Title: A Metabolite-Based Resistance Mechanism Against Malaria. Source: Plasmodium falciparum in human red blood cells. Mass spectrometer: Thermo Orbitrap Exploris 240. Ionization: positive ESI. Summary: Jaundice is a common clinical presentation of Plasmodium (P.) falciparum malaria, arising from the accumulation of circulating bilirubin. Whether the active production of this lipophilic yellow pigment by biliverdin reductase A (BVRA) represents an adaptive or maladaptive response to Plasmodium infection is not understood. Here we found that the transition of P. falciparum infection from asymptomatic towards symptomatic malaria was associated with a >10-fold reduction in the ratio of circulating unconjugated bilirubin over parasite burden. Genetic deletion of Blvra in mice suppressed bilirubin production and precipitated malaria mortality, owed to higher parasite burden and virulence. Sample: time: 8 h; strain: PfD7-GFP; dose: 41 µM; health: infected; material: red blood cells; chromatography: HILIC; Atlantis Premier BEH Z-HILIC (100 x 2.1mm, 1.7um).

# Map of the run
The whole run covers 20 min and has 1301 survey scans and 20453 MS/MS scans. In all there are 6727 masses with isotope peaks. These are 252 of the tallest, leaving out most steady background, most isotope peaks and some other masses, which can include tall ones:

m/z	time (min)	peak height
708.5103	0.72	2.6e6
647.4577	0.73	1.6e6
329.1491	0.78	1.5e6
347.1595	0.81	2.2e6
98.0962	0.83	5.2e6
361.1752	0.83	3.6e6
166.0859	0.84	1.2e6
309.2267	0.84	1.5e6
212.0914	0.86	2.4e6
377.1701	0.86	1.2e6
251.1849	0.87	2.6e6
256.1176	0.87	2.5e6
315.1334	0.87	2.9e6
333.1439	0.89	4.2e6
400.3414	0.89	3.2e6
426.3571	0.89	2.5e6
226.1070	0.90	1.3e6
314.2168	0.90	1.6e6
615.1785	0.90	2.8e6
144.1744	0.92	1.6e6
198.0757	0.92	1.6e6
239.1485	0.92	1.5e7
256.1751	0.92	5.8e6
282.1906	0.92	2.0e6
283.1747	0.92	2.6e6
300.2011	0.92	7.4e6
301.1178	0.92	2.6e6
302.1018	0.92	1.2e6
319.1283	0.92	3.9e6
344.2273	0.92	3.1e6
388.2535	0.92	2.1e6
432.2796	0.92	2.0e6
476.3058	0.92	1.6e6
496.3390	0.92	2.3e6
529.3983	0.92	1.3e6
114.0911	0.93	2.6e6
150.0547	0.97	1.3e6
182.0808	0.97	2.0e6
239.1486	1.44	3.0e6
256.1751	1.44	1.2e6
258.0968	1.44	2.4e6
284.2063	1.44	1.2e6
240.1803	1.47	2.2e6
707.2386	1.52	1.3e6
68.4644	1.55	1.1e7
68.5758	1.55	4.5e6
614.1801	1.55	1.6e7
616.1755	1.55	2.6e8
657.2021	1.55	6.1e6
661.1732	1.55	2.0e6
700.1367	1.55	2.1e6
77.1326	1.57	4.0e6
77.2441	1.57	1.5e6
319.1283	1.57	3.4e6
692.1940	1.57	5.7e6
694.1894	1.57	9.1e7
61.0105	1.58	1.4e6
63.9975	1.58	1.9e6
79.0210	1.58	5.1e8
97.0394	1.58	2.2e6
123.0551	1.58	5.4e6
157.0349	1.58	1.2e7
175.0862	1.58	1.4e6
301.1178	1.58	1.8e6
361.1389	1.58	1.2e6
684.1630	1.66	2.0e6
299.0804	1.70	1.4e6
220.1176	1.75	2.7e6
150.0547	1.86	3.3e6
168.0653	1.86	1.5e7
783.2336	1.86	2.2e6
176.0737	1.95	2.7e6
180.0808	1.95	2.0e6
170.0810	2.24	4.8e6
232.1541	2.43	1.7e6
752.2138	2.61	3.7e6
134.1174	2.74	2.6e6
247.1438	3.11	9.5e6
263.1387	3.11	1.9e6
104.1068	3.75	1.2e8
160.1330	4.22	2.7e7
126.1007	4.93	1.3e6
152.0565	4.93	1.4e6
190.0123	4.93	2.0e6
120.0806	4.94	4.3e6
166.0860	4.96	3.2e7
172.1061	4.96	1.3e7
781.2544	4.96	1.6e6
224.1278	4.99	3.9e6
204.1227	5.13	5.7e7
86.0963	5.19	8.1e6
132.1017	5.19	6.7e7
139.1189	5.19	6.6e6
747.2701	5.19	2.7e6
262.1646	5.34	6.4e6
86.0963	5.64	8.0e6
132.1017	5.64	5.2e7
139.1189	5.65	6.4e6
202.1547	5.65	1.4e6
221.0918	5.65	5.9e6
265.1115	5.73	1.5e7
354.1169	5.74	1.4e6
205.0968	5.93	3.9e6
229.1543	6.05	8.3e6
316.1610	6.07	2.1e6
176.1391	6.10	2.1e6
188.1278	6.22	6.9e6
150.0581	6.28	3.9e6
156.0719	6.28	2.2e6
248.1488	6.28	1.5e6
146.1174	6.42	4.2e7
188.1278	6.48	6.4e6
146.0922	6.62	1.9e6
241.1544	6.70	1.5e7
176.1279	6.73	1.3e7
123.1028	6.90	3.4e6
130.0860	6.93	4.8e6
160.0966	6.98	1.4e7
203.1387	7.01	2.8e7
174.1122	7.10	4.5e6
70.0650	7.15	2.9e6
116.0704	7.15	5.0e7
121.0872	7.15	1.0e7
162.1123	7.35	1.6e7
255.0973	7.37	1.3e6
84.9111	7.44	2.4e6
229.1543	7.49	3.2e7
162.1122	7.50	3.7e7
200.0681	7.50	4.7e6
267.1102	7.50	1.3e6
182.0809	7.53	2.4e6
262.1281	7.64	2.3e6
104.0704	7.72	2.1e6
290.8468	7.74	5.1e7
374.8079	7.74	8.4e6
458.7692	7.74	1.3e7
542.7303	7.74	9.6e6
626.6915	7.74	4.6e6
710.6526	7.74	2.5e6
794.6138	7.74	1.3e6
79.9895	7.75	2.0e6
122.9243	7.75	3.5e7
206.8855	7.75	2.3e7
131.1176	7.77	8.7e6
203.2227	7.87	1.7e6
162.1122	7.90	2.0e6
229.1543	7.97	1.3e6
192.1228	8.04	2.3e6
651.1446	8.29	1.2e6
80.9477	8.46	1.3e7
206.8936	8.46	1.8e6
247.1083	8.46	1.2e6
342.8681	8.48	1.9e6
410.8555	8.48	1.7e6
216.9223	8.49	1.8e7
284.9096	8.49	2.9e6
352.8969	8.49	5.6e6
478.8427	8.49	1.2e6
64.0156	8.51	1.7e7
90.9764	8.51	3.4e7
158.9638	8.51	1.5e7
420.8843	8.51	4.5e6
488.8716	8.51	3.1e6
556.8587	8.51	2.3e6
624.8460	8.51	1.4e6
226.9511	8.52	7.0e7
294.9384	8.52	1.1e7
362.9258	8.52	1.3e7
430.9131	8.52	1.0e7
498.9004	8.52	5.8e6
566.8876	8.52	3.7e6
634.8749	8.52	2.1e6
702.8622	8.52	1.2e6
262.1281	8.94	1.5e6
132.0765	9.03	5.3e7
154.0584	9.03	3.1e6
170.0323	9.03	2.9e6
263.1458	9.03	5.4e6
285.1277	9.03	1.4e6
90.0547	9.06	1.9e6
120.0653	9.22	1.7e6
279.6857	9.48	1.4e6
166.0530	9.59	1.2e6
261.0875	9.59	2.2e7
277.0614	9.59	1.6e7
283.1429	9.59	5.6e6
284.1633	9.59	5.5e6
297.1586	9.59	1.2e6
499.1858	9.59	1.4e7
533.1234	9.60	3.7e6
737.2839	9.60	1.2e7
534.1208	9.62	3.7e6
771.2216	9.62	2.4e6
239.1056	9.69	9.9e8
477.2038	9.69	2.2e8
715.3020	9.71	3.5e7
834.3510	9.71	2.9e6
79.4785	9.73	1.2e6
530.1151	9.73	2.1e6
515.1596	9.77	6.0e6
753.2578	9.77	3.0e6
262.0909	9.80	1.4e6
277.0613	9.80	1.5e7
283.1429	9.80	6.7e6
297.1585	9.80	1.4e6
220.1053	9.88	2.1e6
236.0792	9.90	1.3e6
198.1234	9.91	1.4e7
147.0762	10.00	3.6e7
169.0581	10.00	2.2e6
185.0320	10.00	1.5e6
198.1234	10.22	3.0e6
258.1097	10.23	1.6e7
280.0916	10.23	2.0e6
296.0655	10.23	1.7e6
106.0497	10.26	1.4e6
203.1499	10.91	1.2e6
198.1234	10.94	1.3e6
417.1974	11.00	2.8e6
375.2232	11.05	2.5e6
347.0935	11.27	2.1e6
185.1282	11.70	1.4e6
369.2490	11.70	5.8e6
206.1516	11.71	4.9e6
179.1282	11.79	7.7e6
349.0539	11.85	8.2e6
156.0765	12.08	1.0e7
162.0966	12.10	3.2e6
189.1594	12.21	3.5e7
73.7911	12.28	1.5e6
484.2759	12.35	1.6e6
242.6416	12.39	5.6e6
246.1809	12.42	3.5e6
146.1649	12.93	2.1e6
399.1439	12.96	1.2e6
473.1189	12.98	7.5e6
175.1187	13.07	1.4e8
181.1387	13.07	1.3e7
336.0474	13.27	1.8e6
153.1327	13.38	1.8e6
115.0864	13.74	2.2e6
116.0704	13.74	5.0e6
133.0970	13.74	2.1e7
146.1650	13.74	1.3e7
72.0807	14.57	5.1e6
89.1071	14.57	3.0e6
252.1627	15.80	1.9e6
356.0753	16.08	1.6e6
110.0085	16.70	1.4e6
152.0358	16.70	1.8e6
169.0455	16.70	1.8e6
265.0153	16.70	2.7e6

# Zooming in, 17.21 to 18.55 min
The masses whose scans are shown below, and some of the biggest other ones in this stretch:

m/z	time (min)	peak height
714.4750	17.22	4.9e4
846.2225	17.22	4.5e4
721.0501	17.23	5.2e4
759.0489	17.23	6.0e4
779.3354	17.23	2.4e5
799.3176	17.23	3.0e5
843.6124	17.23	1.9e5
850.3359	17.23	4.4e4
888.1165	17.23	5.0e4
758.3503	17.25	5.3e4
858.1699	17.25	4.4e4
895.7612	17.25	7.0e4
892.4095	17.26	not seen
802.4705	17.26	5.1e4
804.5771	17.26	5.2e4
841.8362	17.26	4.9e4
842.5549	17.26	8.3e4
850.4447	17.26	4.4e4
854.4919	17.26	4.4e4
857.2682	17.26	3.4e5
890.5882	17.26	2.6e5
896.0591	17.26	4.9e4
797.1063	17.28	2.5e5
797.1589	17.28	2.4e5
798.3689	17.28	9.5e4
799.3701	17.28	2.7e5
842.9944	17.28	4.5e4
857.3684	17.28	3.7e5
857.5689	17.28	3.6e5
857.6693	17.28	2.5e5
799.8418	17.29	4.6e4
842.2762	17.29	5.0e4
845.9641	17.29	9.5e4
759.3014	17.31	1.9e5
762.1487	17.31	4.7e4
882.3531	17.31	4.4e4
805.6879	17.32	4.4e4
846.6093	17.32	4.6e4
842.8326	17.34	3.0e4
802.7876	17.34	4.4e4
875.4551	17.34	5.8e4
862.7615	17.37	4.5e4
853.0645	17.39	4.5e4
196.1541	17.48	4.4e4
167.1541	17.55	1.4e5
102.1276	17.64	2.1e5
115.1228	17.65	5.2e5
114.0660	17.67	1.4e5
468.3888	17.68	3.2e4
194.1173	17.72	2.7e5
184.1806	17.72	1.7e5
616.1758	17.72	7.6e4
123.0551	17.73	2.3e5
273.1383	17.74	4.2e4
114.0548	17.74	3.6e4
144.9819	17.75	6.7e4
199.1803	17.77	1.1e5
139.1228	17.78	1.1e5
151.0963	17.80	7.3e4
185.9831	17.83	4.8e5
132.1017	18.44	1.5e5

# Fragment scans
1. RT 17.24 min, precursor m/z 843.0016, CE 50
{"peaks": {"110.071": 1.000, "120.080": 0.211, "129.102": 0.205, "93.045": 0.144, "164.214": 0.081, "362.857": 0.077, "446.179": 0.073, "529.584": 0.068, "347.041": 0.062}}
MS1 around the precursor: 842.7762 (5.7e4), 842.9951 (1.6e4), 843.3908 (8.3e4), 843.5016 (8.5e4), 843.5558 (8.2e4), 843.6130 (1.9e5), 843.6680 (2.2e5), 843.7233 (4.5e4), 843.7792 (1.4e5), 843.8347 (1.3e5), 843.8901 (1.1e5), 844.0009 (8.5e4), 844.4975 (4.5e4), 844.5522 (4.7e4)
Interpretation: No confident formula. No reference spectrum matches. The spectrum may be mixed.

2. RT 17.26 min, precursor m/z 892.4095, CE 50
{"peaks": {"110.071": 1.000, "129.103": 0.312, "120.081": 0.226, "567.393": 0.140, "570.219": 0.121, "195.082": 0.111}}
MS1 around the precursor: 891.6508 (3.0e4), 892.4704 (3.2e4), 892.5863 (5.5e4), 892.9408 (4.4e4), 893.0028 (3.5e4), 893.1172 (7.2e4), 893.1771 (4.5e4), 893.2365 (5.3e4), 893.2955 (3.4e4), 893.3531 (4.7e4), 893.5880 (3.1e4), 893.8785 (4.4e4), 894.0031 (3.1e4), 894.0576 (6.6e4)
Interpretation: No confident formula. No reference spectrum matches.

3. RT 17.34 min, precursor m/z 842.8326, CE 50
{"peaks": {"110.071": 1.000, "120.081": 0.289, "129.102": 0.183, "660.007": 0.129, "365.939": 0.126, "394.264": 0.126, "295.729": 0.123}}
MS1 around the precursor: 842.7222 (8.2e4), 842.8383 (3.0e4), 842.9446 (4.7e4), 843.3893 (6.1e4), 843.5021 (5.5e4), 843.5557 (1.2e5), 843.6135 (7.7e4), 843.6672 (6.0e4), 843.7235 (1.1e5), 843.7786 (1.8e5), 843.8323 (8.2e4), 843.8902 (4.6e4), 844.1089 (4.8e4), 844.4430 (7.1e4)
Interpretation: No confident formula. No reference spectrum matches. The spectrum may be mixed.

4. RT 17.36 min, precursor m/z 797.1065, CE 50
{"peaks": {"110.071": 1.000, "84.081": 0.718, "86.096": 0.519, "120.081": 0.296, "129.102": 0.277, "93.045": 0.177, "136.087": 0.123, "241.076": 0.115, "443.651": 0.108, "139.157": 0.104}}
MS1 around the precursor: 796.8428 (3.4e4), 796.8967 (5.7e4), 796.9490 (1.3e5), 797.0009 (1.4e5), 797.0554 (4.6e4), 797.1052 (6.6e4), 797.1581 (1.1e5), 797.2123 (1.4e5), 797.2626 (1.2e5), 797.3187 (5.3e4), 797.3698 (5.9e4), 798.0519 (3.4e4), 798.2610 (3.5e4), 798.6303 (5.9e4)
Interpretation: No confident formula. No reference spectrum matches. The spectrum may be mixed.

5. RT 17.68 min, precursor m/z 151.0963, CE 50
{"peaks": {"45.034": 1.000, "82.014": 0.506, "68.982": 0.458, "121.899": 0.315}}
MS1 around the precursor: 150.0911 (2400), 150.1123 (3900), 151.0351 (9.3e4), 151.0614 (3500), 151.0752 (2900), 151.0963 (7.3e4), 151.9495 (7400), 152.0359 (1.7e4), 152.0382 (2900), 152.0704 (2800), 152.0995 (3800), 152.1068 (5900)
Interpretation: The ion is C6H15O4+. Much of the strong signal is not assigned to this ion. The spectrum may be mixed.

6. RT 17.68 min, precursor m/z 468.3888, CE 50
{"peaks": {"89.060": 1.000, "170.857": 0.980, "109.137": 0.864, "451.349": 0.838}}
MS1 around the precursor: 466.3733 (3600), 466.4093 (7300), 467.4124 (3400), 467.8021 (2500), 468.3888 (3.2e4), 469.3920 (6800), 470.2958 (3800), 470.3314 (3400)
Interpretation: Tentative composition C24H54NO7+. Much of the strong signal is not assigned to this ion.

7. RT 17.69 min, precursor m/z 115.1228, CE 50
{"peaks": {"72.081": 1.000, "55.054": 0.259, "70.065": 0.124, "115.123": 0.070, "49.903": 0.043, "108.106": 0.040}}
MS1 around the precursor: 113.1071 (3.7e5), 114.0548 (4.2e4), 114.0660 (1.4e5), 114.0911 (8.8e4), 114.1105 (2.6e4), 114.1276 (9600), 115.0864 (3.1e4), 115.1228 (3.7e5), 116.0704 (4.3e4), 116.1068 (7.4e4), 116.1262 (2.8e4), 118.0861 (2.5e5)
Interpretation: C6H15N2+; most likely C6H14N2 as [M+H]+. No structure assigned. Estimated probability 0.73.
Fragment ions: 115.123 = precursor; 72.081 = C4H10N+ (C2H5N lost); 70.065 = C4H8N+ (C2H7N lost); 55.054 = C4H7+ (C2H8N2 lost)
Possible structures for C6H14N2 [M+H]+ (probability): 2,4,5-trimethylimidazolidine, CC1NC(C)C(C)N1 (5%); 2-methyl-1,3-diazepane, CC1NCCCCN1 (4%); N'-ethenylbutane-1,4-diamine, C=CNCCCCN (4%); 2-(aziridin-1-yl)-2-methylpropan-1-amine, CC(C)(CN)N1CC1 (3%); not listed (84%)

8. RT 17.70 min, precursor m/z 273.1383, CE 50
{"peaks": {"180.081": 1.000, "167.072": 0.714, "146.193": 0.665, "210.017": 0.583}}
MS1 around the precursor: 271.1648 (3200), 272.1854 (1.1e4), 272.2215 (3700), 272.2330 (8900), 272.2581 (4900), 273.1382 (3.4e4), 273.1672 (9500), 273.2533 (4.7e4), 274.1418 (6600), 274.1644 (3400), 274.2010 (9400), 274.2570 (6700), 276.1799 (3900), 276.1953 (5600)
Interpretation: C19H17N2+; most likely C19H16N2 as [M+H]+. No structure assigned. A better scan would help confirm this. Estimated probability 0.82. The spectrum may be mixed.
Fragment ions: 180.081 = C13H10N+ (C6H7N lost); 167.072 = C12H9N+•
Possible structures for C19H16N2 [M+H]+ (probability): 9-(2-pyridin-2-ylethyl)carbazole, c1ccc(CCn2c3ccccc3c3ccccc32)nc1 (27%); 9-(2-pyridin-4-ylethyl)carbazole, c1ccc2c(c1)c1ccccc1n2CCc1ccncc1 (16%); 3-(carbazol-9-ylmethyl)aniline, Nc1cccc(Cn2c3ccccc3c3ccccc32)c1 (5%); not listed (52%)

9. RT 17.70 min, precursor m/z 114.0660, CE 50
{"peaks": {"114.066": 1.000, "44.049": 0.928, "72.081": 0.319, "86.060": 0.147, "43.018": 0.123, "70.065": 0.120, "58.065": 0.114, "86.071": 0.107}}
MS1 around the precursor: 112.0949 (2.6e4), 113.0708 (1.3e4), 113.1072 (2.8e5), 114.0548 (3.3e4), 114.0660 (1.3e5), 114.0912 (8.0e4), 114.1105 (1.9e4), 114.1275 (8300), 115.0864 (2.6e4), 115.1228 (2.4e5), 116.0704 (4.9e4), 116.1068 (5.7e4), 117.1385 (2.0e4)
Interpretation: [M+H]+ of C4H7N3O, probably Creatinine, CN1CC(=O)NC1=N. Estimated probability 0.87. The spectrum may be mixed.
Fragment ions: 114.066 = precursor; 86.071 = C3H8N3+ (CO lost); 58.065 = C3H8N+ (CN2O lost); 44.049 = C2H6N+ (C2H2N2O lost); 43.018 = C2H3O+ (C2H5N3 lost)
Possible structures for C4H7N3O [M+H]+ (probability): Creatinine, CN1CC(=O)NC1=N (87%); not listed (13%)

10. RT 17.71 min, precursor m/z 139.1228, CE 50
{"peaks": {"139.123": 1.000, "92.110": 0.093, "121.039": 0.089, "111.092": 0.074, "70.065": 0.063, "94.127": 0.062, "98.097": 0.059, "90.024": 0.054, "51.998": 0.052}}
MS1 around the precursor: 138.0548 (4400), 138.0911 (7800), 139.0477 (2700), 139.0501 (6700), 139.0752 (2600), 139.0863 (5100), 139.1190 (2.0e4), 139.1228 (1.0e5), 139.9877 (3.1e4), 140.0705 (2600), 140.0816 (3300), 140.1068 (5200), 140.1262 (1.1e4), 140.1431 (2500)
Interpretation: The ion is C8H15N2+.

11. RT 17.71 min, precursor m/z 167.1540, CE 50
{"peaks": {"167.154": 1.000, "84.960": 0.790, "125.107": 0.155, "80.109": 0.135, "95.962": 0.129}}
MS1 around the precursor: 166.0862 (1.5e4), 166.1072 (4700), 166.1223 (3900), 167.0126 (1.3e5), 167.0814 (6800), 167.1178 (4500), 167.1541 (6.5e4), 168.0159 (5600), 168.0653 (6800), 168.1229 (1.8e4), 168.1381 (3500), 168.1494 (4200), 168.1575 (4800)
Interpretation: Tentative composition C10H19N2+. A better scan would help confirm this. The spectrum may be mixed.

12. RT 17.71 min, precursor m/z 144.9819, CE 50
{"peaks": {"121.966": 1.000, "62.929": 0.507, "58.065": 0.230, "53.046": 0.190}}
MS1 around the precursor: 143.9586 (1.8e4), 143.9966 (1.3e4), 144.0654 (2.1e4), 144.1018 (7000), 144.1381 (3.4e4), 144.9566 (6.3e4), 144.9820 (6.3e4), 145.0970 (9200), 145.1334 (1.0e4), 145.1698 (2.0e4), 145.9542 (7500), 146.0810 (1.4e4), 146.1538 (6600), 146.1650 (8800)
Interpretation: Likely inorganic or metal-containing ion. Estimated probability 0.65. The spectrum may be mixed.

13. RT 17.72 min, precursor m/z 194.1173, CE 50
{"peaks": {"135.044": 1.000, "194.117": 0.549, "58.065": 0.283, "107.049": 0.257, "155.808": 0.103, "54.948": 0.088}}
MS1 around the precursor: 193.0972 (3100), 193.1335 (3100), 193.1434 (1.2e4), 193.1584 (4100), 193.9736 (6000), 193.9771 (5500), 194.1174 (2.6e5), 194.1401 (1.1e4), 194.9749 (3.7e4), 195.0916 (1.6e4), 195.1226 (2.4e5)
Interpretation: Losses from the precursor: C3H9N to 135.044. No confident formula. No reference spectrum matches.

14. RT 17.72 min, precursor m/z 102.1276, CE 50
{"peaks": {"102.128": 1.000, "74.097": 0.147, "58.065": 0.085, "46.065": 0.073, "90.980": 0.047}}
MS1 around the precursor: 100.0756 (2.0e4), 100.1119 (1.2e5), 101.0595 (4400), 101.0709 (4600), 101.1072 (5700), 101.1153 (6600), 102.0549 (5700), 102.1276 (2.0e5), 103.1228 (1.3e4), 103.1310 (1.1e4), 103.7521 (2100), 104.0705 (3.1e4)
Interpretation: [M+H]+ of C6H15N, probably Triethylamine, CCN(CC)CC. Estimated probability 0.71. Class: Organonitrogen compounds.
Fragment ions: 102.128 = precursor; 74.097 = C4H12N+ (C2H4 lost); 58.065 = C3H8N+ (C3H8 lost); 46.065 = C2H8N+ (C4H8 lost)
Possible structures for C6H15N [M+H]+ (probability): Triethylamine, CCN(CC)CC (71%); not listed (29%)

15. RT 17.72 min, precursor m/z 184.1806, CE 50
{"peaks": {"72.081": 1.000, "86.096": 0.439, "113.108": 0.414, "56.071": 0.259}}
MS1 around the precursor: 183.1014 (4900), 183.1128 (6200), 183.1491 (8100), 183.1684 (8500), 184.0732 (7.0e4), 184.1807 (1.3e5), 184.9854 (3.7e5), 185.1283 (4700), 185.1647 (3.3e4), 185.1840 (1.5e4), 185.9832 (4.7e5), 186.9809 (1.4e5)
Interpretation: C10H22N3+; most likely C10H21N3 as [M+H]+. No structure assigned. Estimated probability 0.80.
Fragment ions: 113.108 = C6H13N2+ (C4H9N lost); 86.096 = C5H12N+ (C5H10N2 lost); 72.081 = C4H10N+ (C6H12N2 lost)

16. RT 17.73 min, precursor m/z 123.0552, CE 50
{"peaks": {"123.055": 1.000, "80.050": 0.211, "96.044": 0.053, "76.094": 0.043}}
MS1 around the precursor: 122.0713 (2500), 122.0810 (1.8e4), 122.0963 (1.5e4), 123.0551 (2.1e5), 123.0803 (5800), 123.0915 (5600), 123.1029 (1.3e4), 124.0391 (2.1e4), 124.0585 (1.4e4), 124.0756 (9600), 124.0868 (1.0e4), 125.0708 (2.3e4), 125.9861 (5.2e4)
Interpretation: C6H7N2O+; most likely C6H6N2O as [M+H]+. No structure assigned. Estimated probability 0.83.
Fragment ions: 123.055 = precursor; 96.044 = C5H6NO+ (HCN lost); 80.050 = C5H6N+ (HNCO lost)
Possible structures for C6H6N2O [M+H]+ (probability): Nicotinamide, NC(=O)c1cccnc1 (49%); Isonicotinamide, NC(=O)c1ccncc1 (14%); not listed (37%)

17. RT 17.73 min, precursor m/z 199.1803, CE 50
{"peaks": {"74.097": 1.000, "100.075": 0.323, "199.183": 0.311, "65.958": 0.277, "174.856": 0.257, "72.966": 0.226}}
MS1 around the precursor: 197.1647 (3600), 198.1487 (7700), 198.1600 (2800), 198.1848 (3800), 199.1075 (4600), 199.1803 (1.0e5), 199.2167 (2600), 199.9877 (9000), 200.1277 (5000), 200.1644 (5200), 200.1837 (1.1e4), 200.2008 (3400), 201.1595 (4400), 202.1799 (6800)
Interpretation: C11H23N2O+; most likely C11H22N2O as [M+H]+. No structure assigned. Estimated probability 0.72.
Fragment ions: 100.075 = C5H10NO+ (C6H13N lost); 74.097 = C4H12N+ (C7H11NO lost)
Possible structures for C11H22N2O [M+H]+ (probability): 3-cyclohexyl-1,1-diethylurea, CCN(CC)C(=O)NC1CCCCC1 (37%); not listed (63%)

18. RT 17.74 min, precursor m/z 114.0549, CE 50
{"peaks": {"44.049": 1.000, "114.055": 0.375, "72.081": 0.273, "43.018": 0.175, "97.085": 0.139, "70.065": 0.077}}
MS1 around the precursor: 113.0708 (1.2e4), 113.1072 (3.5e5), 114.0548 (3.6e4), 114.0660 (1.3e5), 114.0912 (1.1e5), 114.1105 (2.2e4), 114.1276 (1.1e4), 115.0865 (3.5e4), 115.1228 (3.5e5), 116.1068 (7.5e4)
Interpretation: The ion is C5H8NO2+. Estimated probability 1.00. The spectrum may be mixed.
Fragment ions: 114.055 = precursor; 70.065 = C4H8N+ (CO2 lost); 44.049 = C2H6N+ (C3H2O2 lost); 43.018 = C2H3O+ (C3H5NO lost)
Possible structures (probability): N-acetylalanine, CC(=O)NC(C)C(=O)O as [M+H-H2O]+ (27%); 1-methylpyrrole-2,4-diol, Cn1cc(O)cc1O as [M+H]+ (4%); not listed (69%)

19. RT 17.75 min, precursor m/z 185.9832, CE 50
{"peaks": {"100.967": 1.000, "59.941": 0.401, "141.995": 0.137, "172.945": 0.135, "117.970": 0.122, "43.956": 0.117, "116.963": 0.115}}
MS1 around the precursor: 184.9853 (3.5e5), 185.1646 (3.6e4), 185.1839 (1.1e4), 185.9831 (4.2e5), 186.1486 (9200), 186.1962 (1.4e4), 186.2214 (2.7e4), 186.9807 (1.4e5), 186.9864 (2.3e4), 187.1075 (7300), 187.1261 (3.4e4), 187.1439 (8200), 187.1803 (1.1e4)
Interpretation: Likely inorganic or metal-containing ion. Estimated probability 0.80.

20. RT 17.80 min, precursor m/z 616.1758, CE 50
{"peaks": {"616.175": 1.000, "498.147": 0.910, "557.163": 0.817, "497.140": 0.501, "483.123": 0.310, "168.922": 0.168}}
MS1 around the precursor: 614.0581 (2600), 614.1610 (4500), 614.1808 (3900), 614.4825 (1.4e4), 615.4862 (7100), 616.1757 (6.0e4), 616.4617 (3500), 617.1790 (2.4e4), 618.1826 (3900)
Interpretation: Tentative formulas, best first: C28H30N3O13+, score 0.14. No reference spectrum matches.

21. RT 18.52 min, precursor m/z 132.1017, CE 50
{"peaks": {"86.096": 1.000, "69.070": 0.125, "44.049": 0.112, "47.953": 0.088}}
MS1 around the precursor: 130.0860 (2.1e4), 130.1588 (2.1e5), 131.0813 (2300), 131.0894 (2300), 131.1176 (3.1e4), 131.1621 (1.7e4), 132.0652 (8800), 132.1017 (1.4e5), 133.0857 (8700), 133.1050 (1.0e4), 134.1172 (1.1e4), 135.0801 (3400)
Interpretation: Likely Leucine, CC(C)CC(N)C(=O)O or a close isomer (C6H13NO2, [M+H]+). Estimated probability 0.82. Class: Carboxylic acids and derivatives.
Fragment ions: 86.096 = C5H12N+ (CH2O2 lost); 69.070 = C5H9+ (CH5NO2 lost); 44.049 = C2H6N+ (C4H8O2 lost)

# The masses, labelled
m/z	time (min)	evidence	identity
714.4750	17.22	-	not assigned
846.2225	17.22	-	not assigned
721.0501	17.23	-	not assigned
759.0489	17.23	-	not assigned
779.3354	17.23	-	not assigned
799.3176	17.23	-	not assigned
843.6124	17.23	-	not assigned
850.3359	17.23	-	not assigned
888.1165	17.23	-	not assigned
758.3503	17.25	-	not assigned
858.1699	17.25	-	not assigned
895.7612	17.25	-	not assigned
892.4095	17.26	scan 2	not assigned
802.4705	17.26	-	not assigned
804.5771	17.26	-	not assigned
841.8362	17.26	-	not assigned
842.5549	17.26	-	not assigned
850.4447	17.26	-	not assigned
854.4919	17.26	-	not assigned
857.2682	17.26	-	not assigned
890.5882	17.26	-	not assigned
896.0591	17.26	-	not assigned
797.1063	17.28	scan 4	not assigned
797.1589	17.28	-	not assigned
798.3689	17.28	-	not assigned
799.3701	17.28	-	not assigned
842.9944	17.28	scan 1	not assigned
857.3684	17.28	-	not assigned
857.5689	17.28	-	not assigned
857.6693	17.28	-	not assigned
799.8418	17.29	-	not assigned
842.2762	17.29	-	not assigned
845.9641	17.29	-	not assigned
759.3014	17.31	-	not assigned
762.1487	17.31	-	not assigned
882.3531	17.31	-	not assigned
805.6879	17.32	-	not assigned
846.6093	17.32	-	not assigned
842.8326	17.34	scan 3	not assigned
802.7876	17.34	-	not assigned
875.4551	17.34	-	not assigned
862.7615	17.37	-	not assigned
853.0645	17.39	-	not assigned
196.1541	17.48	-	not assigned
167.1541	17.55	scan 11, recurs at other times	tentatively C10H19N2+ (the spectrum may be mixed) (perhaps background, or a peak's tail)
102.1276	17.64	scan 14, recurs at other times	likely Triethylamine, C6H15N [M+H]+, usually a lab contaminant (perhaps background, or a peak's tail)
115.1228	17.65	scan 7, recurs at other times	probably C6H14N2 [M+H]+ (perhaps background, or a peak's tail)
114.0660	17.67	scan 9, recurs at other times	likely Creatinine, C4H7N3O [M+H]+ (the spectrum may be mixed) (perhaps background, or a peak's tail)
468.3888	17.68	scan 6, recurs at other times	tentatively C24H54NO7+ (the spectrum may be mixed) (perhaps background, or a peak's tail)
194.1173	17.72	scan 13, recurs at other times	not assigned (perhaps background, or a peak's tail)
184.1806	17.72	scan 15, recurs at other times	probably C10H21N3 [M+H]+ (perhaps background, or a peak's tail)
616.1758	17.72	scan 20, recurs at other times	not assigned (perhaps background, or a peak's tail)
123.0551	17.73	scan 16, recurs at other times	probably C6H6N2O [M+H]+ (perhaps background, or a peak's tail)
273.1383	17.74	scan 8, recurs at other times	probably C19H16N2 [M+H]+ (the spectrum may be mixed) (perhaps background, or a peak's tail)
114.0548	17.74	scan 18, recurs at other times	C5H8NO2+ (the spectrum may be mixed) (perhaps background, or a peak's tail)
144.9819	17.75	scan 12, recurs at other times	probably an inorganic or metal-containing ion (perhaps background, or a peak's tail)
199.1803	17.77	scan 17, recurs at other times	probably C11H22N2O [M+H]+ (perhaps background, or a peak's tail)
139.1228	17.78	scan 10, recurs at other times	probably C8H15N2+ (perhaps background, or a peak's tail)
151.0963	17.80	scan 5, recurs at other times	probably C6H15O4+ (the spectrum may be mixed) (perhaps background, or a peak's tail)
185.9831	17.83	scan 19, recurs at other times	probably an inorganic or metal-containing ion (perhaps background, or a peak's tail)
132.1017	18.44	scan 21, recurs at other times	likely Leucine or an isomer, C6H13NO2 [M+H]+ (perhaps background, or a peak's tail)